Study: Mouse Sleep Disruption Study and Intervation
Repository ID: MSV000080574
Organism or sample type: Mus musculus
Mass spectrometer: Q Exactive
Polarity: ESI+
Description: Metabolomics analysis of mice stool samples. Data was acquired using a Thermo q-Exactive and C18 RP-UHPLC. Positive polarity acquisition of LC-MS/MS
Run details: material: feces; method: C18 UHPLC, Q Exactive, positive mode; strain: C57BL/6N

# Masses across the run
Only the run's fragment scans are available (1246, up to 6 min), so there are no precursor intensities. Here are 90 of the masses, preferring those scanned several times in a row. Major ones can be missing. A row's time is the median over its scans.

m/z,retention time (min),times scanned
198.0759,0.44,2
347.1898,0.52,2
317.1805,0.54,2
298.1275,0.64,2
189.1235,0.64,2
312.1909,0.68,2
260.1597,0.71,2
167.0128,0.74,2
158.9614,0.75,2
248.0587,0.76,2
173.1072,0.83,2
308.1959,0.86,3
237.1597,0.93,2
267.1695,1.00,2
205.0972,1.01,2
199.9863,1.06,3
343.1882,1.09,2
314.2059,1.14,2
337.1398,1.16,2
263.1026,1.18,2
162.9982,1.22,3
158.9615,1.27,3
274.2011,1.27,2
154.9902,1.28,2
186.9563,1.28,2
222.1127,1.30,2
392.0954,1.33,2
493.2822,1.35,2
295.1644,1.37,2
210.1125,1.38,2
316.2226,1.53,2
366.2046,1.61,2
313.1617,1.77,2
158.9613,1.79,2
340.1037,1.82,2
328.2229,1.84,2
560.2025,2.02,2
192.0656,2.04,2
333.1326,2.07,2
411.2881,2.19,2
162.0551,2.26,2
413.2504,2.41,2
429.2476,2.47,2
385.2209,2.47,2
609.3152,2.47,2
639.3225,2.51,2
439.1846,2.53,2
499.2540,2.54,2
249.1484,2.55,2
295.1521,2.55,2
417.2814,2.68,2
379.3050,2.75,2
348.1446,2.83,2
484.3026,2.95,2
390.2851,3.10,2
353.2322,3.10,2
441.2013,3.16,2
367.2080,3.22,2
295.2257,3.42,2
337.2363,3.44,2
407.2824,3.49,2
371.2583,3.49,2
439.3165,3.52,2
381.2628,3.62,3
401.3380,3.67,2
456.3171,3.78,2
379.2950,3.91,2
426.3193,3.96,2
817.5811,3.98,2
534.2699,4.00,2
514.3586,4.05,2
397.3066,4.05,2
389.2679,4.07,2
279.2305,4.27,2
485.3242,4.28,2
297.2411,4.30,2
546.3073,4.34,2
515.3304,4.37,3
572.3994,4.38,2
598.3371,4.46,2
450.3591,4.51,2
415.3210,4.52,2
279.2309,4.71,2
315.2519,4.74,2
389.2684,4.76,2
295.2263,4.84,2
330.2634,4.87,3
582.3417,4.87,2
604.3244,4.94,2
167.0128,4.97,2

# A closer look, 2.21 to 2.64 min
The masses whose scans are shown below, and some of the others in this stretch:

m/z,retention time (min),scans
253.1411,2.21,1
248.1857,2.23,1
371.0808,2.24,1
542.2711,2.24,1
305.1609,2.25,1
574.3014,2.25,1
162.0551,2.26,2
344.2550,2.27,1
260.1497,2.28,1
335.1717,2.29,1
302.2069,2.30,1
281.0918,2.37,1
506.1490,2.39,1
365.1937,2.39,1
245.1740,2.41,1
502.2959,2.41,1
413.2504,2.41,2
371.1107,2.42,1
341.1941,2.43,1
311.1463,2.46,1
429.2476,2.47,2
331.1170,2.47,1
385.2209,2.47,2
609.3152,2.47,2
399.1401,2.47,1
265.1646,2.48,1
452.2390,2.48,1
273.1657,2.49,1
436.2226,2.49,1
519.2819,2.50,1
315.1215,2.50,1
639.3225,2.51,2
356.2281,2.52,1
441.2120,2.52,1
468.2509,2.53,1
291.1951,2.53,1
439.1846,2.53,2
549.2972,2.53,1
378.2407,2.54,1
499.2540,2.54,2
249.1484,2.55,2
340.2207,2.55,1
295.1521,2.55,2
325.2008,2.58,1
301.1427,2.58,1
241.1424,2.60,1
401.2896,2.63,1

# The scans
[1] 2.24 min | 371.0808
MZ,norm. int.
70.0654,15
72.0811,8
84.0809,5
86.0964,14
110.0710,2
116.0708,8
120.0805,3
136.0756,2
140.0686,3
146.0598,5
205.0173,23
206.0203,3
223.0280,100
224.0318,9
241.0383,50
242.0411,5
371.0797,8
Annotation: Likely metal adduct ion. Confidence 0.79.

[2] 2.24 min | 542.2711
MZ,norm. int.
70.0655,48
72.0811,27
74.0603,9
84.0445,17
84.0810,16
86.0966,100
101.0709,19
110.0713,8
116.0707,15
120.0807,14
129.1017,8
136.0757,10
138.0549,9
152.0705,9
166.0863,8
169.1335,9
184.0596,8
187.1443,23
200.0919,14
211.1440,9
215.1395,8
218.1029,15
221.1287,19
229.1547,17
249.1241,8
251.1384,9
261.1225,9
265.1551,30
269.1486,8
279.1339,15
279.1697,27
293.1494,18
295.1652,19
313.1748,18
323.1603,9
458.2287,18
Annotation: Ion C25H40N3O10+, likely [M+H]+ of C25H39N3O10; structure open. Confidence 0.90. Class: Carboxylic acids and derivatives.
Peaks: 458.2287 C24H32N3O6+; 323.1603 C16H23N2O5+; 313.1748 C15H25N2O5+; 295.1652 C15H23N2O4+; 293.1494 C15H21N2O4+; 279.1697 C15H23N2O3+; 279.1339 C14H19N2O4+; 269.1486 C13H21N2O4+; 265.1551 C14H21N2O3+; 261.1225 C14H17N2O3+; 251.1384 C13H19N2O3+; 249.1241 C13H17N2O3+; 229.1547 C11H21N2O3+; 221.1287 C12H17N2O2+; 218.1029 C9H16NO5+; 215.1395 C10H19N2O3+; 211.1440 C11H19N2O2+; 200.0919 C9H14NO4+; 187.1443 C9H19N2O2+; 184.0596 C8H10NO4+; 169.1335 C9H17N2O+; 166.0863 C9H12NO2+; 152.0705 C8H10NO2+; 138.0549 C7H8NO2+; 136.0757 C8H10NO+; 129.1017 C6H13N2O+; 120.0807 C8H10N+; 116.0707 C5H10NO2+; 110.0713 C5H8N3+; 101.0709 C4H9N2O+; 86.0966 C5H12N+; 84.0810 C5H10N+; 84.0445 C4H6NO+; 74.0603 C3H8NO+; 72.0811 C4H10N+; 70.0655 C4H8N+
Ranked candidates for C25H39N3O10 [M+H]+: CCC(C)C(NC(=O)C(NCC(=O)C(O)C(O)C(O)CO)C(C)O)C(=O)NC(Cc1ccccc1)C(=O)O (in silico), p=0.17; other, p=0.83

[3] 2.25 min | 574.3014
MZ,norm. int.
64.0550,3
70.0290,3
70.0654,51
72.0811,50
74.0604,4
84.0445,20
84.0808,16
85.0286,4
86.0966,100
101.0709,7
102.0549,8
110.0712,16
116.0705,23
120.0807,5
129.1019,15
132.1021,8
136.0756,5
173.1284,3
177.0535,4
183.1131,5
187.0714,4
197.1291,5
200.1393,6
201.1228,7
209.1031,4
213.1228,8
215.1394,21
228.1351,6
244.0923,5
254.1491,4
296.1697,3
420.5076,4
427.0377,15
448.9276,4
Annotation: By mass alone: 120.0807 C8H10N+, 116.0705 C5H10NO2+, 102.0549 C4H8NO2+, 101.0709 C4H9N2O+, 86.0966 C5H12N+, 84.0808 C5H10N+, 84.0445 C4H6NO+, 72.0811 C4H10N+, 70.0654 C4H8N+. Often a marker: 86.0966 (leucine or isoleucine immonium), 84.0808 (lysine or pipecolate immonium), 84.0445 (glutamate or glutamine fragment); isomers are possible.

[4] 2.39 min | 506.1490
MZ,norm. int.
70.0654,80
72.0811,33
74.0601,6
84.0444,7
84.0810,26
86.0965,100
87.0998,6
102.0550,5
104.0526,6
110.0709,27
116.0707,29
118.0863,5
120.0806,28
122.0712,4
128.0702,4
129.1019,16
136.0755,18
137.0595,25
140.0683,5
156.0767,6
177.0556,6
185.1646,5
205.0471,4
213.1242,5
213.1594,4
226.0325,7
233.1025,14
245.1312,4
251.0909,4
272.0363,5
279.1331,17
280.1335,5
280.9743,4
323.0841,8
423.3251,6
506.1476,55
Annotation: By mass alone: 120.0806 C8H10N+, 116.0707 C5H10NO2+, 86.0965 C5H12N+, 84.0810 C5H10N+, 84.0444 C4H6NO+, 74.0601 C3H8NO+, 72.0811 C4H10N+, 70.0654 C4H8N+. Often a marker: 120.0806 (phenylalanine immonium), 86.0965 (leucine or isoleucine immonium), 84.0810 (lysine or pipecolate immonium); isomers are possible.

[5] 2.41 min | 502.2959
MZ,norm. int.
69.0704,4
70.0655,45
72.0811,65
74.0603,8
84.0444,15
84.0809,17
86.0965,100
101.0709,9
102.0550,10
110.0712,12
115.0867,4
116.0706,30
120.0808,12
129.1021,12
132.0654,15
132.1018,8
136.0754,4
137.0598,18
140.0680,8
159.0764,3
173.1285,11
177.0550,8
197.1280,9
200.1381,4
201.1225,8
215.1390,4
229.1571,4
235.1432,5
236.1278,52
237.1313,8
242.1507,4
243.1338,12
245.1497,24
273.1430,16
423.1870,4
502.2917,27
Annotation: By mass alone: 132.0654 C5H10NO3+, 120.0808 C8H10N+, 116.0706 C5H10NO2+, 102.0550 C4H8NO2+, 101.0709 C4H9N2O+, 86.0965 C5H12N+, 84.0809 C5H10N+, 84.0444 C4H6NO+, 74.0603 C3H8NO+, 72.0811 C4H10N+, 70.0655 C4H8N+. Often a marker: 86.0965 (leucine or isoleucine immonium), 84.0809 (lysine or pipecolate immonium), 70.0655 (proline immonium); isomers are possible.

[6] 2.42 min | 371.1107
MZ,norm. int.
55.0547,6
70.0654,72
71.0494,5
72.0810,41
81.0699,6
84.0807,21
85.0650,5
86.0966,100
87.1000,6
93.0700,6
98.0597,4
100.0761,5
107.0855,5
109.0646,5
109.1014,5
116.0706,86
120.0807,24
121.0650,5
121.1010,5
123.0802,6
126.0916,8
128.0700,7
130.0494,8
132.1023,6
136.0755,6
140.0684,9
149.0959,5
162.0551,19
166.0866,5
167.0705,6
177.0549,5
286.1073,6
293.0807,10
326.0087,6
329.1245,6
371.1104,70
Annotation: By mass alone: 130.0494 C5H8NO3+, 121.1010 C9H13+, 120.0807 C8H10N+, 116.0706 C5H10NO2+, 93.0700 C7H9+, 86.0966 C5H12N+, 84.0807 C5H10N+, 81.0699 C6H9+, 72.0810 C4H10N+, 70.0654 C4H8N+, 55.0547 C4H7+. Often a marker: 120.0807 (phenylalanine immonium), 86.0966 (leucine or isoleucine immonium), 84.0807 (lysine or pipecolate immonium); isomers are possible.

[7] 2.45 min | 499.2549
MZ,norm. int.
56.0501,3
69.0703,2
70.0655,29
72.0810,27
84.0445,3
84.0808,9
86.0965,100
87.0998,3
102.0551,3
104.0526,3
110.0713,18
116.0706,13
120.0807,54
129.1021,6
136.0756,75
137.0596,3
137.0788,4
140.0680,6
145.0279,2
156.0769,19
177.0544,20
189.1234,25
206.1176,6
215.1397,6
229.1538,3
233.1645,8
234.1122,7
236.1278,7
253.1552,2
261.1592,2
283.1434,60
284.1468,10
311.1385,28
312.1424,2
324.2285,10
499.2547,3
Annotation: Ion C26H35N4O6+, likely [M+H]+ of C26H34N4O6; structure open. Confidence 0.99. Class: Polypeptides.
Peaks: 499.2547 C26H35N4O6+ (precursor); 324.2285 C17H30N3O3+ loss of C9H5NO3; 311.1385 C18H19N2O3+ loss of C8H16N2O3; 283.1434 C17H19N2O2+; 236.1278 C13H18NO3+; 234.1122 C13H16NO3+; 233.1645 C14H21N2O+; 215.1397 C10H19N2O3+; 206.1176 C12H16NO2+; 189.1234 C8H17N2O3+; 177.0544 C10H9O3+; 156.0769 C6H10N3O2+; 136.0756 C8H10NO+; 129.1021 C6H13N2O+; 120.0807 C8H10N+; 116.0706 C5H10NO2+; 110.0713 C5H8N3+; 86.0965 C5H12N+; 84.0808 C5H10N+; 72.0810 C4H10N+; 70.0655 C4H8N+
Ranked candidates for C26H34N4O6 [M+H]+: CCC(C)C(NC(=O)C(Cc1ccccc1)NC(=O)C(N)Cc1ccc(O)cc1)C(=O)NCC(=O)O (in silico), p=0.15; other, p=0.85

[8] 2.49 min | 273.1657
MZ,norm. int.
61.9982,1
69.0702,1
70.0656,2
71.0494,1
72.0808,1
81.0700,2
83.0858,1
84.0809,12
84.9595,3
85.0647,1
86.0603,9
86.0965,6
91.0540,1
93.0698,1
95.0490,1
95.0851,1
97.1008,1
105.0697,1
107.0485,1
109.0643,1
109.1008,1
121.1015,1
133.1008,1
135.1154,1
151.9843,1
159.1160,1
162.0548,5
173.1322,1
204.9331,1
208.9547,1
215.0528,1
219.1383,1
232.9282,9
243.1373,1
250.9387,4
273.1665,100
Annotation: By mass alone: 173.1322 C13H17+, 133.1008 C10H13+, 121.1015 C9H13+, 109.1008 C8H13+, 105.0697 C8H9+, 97.1008 C7H13+, 95.0851 C7H11+, 93.0698 C7H9+, 91.0540 C7H7+, 83.0858 C6H11+, 81.0700 C6H9+, 72.0808 C4H10N+, 70.0656 C4H8N+, 69.0702 C5H9+. Often a marker: 70.0656 (proline immonium); isomers are possible.

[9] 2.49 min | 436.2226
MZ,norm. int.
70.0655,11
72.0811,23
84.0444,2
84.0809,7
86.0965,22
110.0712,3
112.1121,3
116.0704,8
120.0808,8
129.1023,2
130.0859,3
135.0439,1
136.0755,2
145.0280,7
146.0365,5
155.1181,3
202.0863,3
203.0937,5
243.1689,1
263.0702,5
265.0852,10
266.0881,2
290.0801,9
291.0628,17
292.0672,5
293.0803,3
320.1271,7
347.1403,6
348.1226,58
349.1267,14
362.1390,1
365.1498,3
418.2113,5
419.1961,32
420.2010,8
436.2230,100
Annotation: Ion C25H30N3O4+, likely [M+H]+ of C25H29N3O4; structure open. Confidence 0.89.
Peaks: 436.2230 C25H30N3O4+ (precursor); 419.1961 C25H27N2O4+ loss of NH3; 418.2113 C25H28N3O3+ loss of H2O; 365.1498 C21H21N2O4+ loss of C4H9N; 348.1226 C21H18NO4+ loss of C4H12N2; 347.1403 C21H19N2O3+ loss of C4H11NO; 320.1271 C20H18NO3+ loss of C5H12N2O; 293.0803 C18H13O4+ loss of C7H17N3; 291.0628 C16H9N3O3+•; 290.0801 C18H12NO3+ loss of C7H18N2O; 265.0852 C17H13O3+ loss of C8H17N3O; 263.0702 C17H11O3+ loss of C8H19N3O; 202.0863 C12H12NO2+; 155.1181 C8H15N2O+; 145.0280 C9H5O2+; 130.0859 C6H12NO2+; 120.0808 C8H10N+; 116.0704 C5H10NO2+; 112.1121 C7H14N+; 110.0712 C5H8N3+; 86.0965 C5H12N+; 84.0809 C5H10N+; 72.0811 C4H10N+; 70.0655 C4H8N+
Ranked candidates for C25H29N3O4 [M+H]+: Cadabicine, O=C1C=Cc2ccc(O)c(c2)Oc2ccc(cc2)C=CC(=O)NCCCNCCCCN1, p=0.22; O=C1C=Cc2ccc(cc2)Oc2cc(ccc2O)C=CC(=O)NCCCNCCCCN1 (in silico), p=0.06; other, p=0.72

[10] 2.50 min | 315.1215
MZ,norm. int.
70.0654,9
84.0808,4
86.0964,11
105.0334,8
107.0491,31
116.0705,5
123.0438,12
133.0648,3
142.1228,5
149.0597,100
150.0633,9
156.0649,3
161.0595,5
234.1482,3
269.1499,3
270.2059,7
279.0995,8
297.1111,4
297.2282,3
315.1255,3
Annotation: By mass alone: 116.0705 C5H10NO2+, 86.0964 C5H12N+, 70.0654 C4H8N+.

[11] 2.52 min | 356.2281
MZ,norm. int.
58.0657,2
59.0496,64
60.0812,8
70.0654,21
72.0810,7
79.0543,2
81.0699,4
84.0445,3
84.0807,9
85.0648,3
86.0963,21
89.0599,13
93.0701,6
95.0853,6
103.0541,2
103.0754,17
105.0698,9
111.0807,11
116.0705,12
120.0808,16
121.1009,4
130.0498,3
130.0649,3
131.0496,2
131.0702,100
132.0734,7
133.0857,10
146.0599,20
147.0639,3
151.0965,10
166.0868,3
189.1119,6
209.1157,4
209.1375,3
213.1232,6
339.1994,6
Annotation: Formula candidates: C15H34NO8+, score 0.33. By mass alone: 120.0808 C8H10N+, 116.0705 C5H10NO2+, 105.0698 C8H9+, 95.0853 C7H11+, 93.0701 C7H9+, 89.0599 C4H9O2+, 86.0963 C5H12N+, 84.0807 C5H10N+, 72.0810 C4H10N+, 70.0654 C4H8N+, 60.0812 C3H10N+, 59.0496 C3H7O+. Often a marker: 120.0808 (phenylalanine immonium), 86.0963 (leucine or isoleucine immonium), 70.0654 (proline immonium); isomers are possible.

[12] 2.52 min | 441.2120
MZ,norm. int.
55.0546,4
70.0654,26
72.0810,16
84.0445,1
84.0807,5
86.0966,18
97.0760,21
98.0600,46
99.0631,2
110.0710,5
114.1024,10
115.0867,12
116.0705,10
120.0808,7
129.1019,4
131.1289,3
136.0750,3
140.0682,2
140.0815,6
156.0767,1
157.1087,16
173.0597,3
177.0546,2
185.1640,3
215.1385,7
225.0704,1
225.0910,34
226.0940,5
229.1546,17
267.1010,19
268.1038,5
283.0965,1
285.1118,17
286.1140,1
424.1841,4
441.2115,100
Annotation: Ion C23H29N4O5+, likely [M+H]+ of C23H28N4O5; structure open. Confidence 0.76.
Peaks: 441.2115 C23H29N4O5+ (precursor); 424.1841 C23H26N3O5+ loss of NH3; 285.1118 C17H17O4+ loss of C6H12N4O; 267.1010 C17H15O3+ loss of C6H14N4O2; 229.1546 C11H21N2O3+; 225.0910 C15H13O2+; 215.1385 C10H19N2O3+; 185.1640 C10H21N2O+; 173.0597 C11H9O2+; 157.1087 C6H13N4O+; 140.0815 C6H10N3O+; 136.0750 C8H10NO+; 131.1289 C5H15N4+; 129.1019 C6H13N2O+; 120.0808 C8H10N+; 116.0705 C5H10NO2+; 115.0867 C5H11N2O+; 114.1024 C5H12N3+; 110.0710 C5H8N3+; 98.0600 C5H8NO+; 97.0760 C5H9N2+; 86.0966 C5H12N+; 84.0807 C5H10N+; 72.0810 C4H10N+; 70.0654 C4H8N+; 55.0546 C4H7+
Ranked candidates for C23H28N4O5 [M+H]+: N=C(N)NCCCCNC(=O)C1c2cc(CCC(=O)O)ccc2OC1c1ccc(O)cc1 (in silico), p=0.13; N=C(N)NCCCCNC(=O)C1C(c2ccc(O)cc2)C(C(=O)O)C1c1ccc(O)cc1 (in silico), p=0.03; other, p=0.84

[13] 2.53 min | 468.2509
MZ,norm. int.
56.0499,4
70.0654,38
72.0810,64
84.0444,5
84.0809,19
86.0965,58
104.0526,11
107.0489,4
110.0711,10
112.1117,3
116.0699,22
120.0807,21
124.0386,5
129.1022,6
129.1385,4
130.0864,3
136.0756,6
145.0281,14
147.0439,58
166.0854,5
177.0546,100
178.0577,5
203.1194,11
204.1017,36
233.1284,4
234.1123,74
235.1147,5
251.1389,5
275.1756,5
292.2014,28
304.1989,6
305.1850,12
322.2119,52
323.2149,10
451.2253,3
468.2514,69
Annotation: [M+H]+ of C26H33N3O5; a weak lead is COc1cc(C=CC(=O)N(CCCCN)CCCNC(=O)C=Cc2ccc(O)cc2)ccc1O or something close to it. Confidence 0.52. Class: Cinnamic acids and derivatives.
Peaks: 468.2514 C26H34N3O5+ (precursor); 322.2119 C17H28N3O3+ loss of C9H6O2; 305.1850 C17H25N2O3+ loss of C9H9NO2; 292.2014 C16H26N3O2+ loss of C10H8O3; 275.1756 C16H23N2O2+ loss of C10H11NO3; 251.1389 C13H19N2O3+; 234.1123 C13H16NO3+; 233.1284 C13H17N2O2+; 204.1017 C12H14NO2+; 177.0546 C10H9O3+; 166.0854 C9H12NO2+; 147.0439 C9H7O2+; 145.0281 C9H5O2+; 136.0756 C8H10NO+; 129.1385 C7H17N2+; 129.1022 C6H13N2O+; 124.0386 C6H6NO2+; 120.0807 C8H10N+; 116.0699 C5H10NO2+; 110.0711 C5H8N3+; 107.0489 C7H7O+; 86.0965 C5H12N+; 84.0809 C5H10N+; 84.0444 C4H6NO+; 72.0810 C4H10N+; 70.0654 C4H8N+
Ranked candidates for C26H33N3O5 [M+H]+: COc1cc(C=CC(=O)N(CCCCN)CCCNC(=O)C=Cc2ccc(O)cc2)ccc1O, p=0.08; COc1cc(C=CC(=O)NCCCCNCCCNC(=O)C=Cc2ccc(O)cc2)ccc1O, p=0.07; COc1cc(C=CC(=O)NCCCN(CCCCN)C(=O)C=Cc2ccc(O)cc2)ccc1O, p=0.06; COc1cc(C=CC(=O)NCCCNCCCCNC(=O)C=Cc2ccc(O)cc2)ccc1O, p=0.06; other, p=0.73

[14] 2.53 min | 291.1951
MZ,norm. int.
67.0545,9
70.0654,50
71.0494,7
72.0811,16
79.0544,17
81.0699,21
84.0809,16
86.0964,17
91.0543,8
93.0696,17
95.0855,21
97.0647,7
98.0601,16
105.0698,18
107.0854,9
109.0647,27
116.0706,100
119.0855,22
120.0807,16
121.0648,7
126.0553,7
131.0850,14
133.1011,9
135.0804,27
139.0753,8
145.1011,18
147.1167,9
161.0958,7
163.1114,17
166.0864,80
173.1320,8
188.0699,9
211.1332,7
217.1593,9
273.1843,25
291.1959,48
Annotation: Losses from the precursor: H2O to 273.1843. By mass alone: 147.1167 C11H15+, 145.1011 C11H13+, 133.1011 C10H13+, 131.0850 C10H11+, 119.0855 C9H11+, 107.0854 C8H11+, 105.0698 C8H9+, 95.0855 C7H11+, 93.0696 C7H9+, 91.0543 C7H7+, 86.0964 C5H12N+, 84.0809 C5H10N+, 81.0699 C6H9+, 79.0544 C6H7+, 72.0811 C4H10N+, 70.0654 C4H8N+, 67.0545 C5H7+. Often a marker: 86.0964 (leucine or isoleucine immonium), 84.0809 (lysine or pipecolate immonium), 70.0654 (proline immonium); isomers are possible.

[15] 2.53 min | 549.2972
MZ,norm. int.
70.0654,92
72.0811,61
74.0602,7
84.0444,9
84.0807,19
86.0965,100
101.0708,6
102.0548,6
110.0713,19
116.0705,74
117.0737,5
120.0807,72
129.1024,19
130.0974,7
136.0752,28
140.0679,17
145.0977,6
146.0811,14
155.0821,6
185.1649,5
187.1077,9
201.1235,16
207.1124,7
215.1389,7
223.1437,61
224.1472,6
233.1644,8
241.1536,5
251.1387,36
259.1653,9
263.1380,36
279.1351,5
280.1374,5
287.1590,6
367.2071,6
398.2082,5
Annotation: Ion formula probably C24H42N6NaO7+. This ion alone may not settle the call. Confidence 0.60.
Peaks: 398.2082 C22H28N3O4+; 233.1644 C14H21N2O+; 223.1437 C12H19N2O2+; 215.1389 C10H19N2O3+; 207.1124 C11H15N2O2+; 187.1077 C8H15N2O3+; 185.1649 C10H21N2O+; 146.0811 C6H12NO3+; 140.0679 C5H11NNaO2+; 136.0752 C8H10NO+; 130.0974 C5H12N3O+; 129.1024 C6H13N2O+; 120.0807 C8H10N+; 116.0705 C5H10NO2+; 110.0713 C5H8N3+; 102.0548 C4H8NO2+; 101.0708 C4H9N2O+; 86.0965 C5H12N+; 84.0807 C5H10N+; 84.0444 C4H6NO+; 74.0602 C3H8NO+; 72.0811 C4H10N+; 70.0654 C4H8N+

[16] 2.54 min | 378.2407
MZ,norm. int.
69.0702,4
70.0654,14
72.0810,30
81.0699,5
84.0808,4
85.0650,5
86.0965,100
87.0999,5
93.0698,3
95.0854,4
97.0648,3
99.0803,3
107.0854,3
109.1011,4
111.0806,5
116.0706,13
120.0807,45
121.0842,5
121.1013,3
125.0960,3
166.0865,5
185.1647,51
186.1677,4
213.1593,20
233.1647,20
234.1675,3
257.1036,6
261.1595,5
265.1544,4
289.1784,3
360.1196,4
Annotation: Ion C20H32N3O4+, likely [M+H]+ of C20H31N3O4; structure open. Confidence 0.96. Class: Polypeptides.
Peaks: 261.1595 C15H21N2O2+ loss of C5H11NO2; 233.1647 C14H21N2O+ loss of C6H11NO3; 213.1593 C11H21N2O2+ loss of C9H11NO2; 185.1647 C10H21N2O+ loss of C10H11NO3; 166.0865 C9H12NO2+; 120.0807 C8H10N+; 116.0706 C5H10NO2+; 111.0806 C7H11O+; 86.0965 C5H12N+; 85.0650 C5H9O+; 81.0699 C6H9+; 72.0810 C4H10N+; 70.0654 C4H8N+; 69.0702 C5H9+
Ranked candidates for C20H31N3O4 [M+H]+: Val-Leu-Phe, CC(C)CC(NC(=O)C(N)C(C)C)C(=O)NC(Cc1ccccc1)C(=O)O, p=0.19; Val-Ile-Phe, CCC(C)C(NC(=O)C(N)C(C)C)C(=O)NC(Cc1ccccc1)C(=O)O, p=0.08; other, p=0.73

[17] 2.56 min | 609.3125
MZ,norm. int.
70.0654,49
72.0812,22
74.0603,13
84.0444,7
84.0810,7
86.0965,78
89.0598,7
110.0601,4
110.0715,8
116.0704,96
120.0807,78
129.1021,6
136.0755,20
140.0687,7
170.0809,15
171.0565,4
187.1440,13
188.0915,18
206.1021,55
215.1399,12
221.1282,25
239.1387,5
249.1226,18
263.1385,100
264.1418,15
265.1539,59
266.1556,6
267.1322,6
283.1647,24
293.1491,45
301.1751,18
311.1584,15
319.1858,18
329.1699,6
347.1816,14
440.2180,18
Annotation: Ion C29H45N4O10+, likely [M+H]+ of C29H44N4O10; structure open. Confidence 0.90. Class: Carboxylic acids and derivatives.
Peaks: 347.1816 C15H27N2O7+; 329.1699 C15H25N2O6+; 319.1858 C14H27N2O6+; 301.1751 C14H25N2O5+; 293.1491 C15H21N2O4+; 283.1647 C14H23N2O4+; 267.1322 C13H19N2O4+; 265.1539 C14H21N2O3+; 263.1385 C14H19N2O3+; 249.1226 C13H17N2O3+; 239.1387 C12H19N2O3+; 221.1282 C12H17N2O2+; 215.1399 C10H19N2O3+; 206.1021 C8H16NO5+; 188.0915 C8H14NO4+; 187.1440 C9H19N2O2+; 171.0565 C10H7N2O+; 170.0809 C8H12NO3+; 136.0755 C8H10NO+; 129.1021 C6H13N2O+; 120.0807 C8H10N+; 116.0704 C5H10NO2+; 110.0715 C5H8N3+; 110.0601 C6H8NO+; 89.0598 C4H9O2+; 86.0965 C5H12N+; 84.0810 C5H10N+; 84.0444 C4H6NO+; 74.0603 C3H8NO+; 72.0812 C4H10N+; 70.0654 C4H8N+

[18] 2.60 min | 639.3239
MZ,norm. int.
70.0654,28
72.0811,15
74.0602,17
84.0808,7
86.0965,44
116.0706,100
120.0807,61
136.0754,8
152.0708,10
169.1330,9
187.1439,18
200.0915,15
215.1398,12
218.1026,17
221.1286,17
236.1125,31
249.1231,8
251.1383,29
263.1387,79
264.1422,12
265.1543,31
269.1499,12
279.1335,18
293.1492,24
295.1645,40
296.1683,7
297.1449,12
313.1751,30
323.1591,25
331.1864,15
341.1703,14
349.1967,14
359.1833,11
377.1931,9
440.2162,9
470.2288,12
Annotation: Ion C30H47N4O11+, likely [M+H]+ of C30H46N4O11; structure open. Confidence 0.95. Class: Carboxylic acids and derivatives.
Peaks: 341.1703 C16H25N2O6+; 331.1864 C15H27N2O6+; 323.1591 C16H23N2O5+; 313.1751 C15H25N2O5+; 297.1449 C14H21N2O5+; 295.1645 C15H23N2O4+; 293.1492 C15H21N2O4+; 279.1335 C14H19N2O4+; 269.1499 C13H21N2O4+; 265.1543 C14H21N2O3+; 263.1387 C14H19N2O3+; 251.1383 C13H19N2O3+; 249.1231 C13H17N2O3+; 236.1125 C9H18NO6+; 221.1286 C12H17N2O2+; 218.1026 C9H16NO5+; 215.1398 C10H19N2O3+; 200.0915 C9H14NO4+; 187.1439 C9H19N2O2+; 169.1330 C9H17N2O+; 152.0708 C8H10NO2+; 136.0754 C8H10NO+; 120.0807 C8H10N+; 116.0706 C5H10NO2+; 86.0965 C5H12N+; 84.0808 C5H10N+; 74.0602 C3H8NO+; 72.0811 C4H10N+; 70.0654 C4H8N+
Ranked candidates for C30H46N4O11 [M+H]+: CC(C)CC(NC(=O)C(NCC(=O)C(O)C(O)C(O)CO)C(C)O)C(=O)NC(Cc1ccccc1)C(=O)N1CCCC1C(=O)O (in silico), p=0.07; CCC(C)C(NC(=O)C(NCC(=O)C(O)C(O)C(O)CO)C(C)O)C(=O)NC(Cc1ccccc1)C(=O)N1CCCC1C(=O)O (in silico), p=0.07; other, p=0.86

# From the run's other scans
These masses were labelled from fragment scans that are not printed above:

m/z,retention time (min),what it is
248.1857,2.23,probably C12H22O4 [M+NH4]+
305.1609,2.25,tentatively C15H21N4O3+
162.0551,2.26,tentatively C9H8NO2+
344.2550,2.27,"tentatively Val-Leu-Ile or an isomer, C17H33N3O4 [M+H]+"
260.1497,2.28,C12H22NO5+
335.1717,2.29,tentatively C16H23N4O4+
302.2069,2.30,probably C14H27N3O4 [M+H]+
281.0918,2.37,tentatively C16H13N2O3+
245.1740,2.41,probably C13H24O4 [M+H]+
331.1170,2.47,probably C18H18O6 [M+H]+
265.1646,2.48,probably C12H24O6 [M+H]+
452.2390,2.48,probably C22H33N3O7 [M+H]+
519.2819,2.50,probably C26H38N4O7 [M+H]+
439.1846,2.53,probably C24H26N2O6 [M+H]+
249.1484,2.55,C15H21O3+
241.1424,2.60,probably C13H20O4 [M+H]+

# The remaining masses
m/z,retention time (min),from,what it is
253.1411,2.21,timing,probably [M+Na]+ of the molecule that gives 248.1857 (C12H22O4)
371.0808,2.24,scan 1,probably a metal adduct ion
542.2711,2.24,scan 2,probably C25H39N3O10 [M+H]+
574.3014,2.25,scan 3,unassigned
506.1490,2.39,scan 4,unassigned
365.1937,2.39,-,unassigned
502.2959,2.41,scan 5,unassigned
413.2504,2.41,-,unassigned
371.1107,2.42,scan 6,unassigned
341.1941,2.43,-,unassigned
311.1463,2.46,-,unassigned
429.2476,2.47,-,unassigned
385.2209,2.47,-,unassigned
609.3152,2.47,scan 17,probably C29H44N4O10 [M+H]+
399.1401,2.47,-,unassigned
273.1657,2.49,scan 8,unassigned
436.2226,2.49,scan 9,probably C25H29N3O4 [M+H]+
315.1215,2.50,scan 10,unassigned
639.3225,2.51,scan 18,probably C30H46N4O11 [M+H]+
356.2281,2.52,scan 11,unassigned
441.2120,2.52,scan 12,probably C23H28N4O5 [M+H]+
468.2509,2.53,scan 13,"tentatively COc1cc(C=CC(=O)N(CCCCN)CCCNC(=O)C=Cc2ccc(O)cc2)ccc1O or an isomer, C26H33N3O5 [M+H]+"
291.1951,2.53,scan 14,unassigned
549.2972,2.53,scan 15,tentatively C24H42N6NaO7+
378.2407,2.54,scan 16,probably C20H31N3O4 [M+H]+
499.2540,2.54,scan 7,probably C26H34N4O6 [M+H]+
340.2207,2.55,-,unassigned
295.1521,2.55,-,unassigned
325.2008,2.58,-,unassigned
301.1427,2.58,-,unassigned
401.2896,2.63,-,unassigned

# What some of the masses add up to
- At 2.23 min, 2 masses probably come from one molecule, C12H22O4: 248.1857 [M+NH4]+ and 253.1411 [M+Na]+.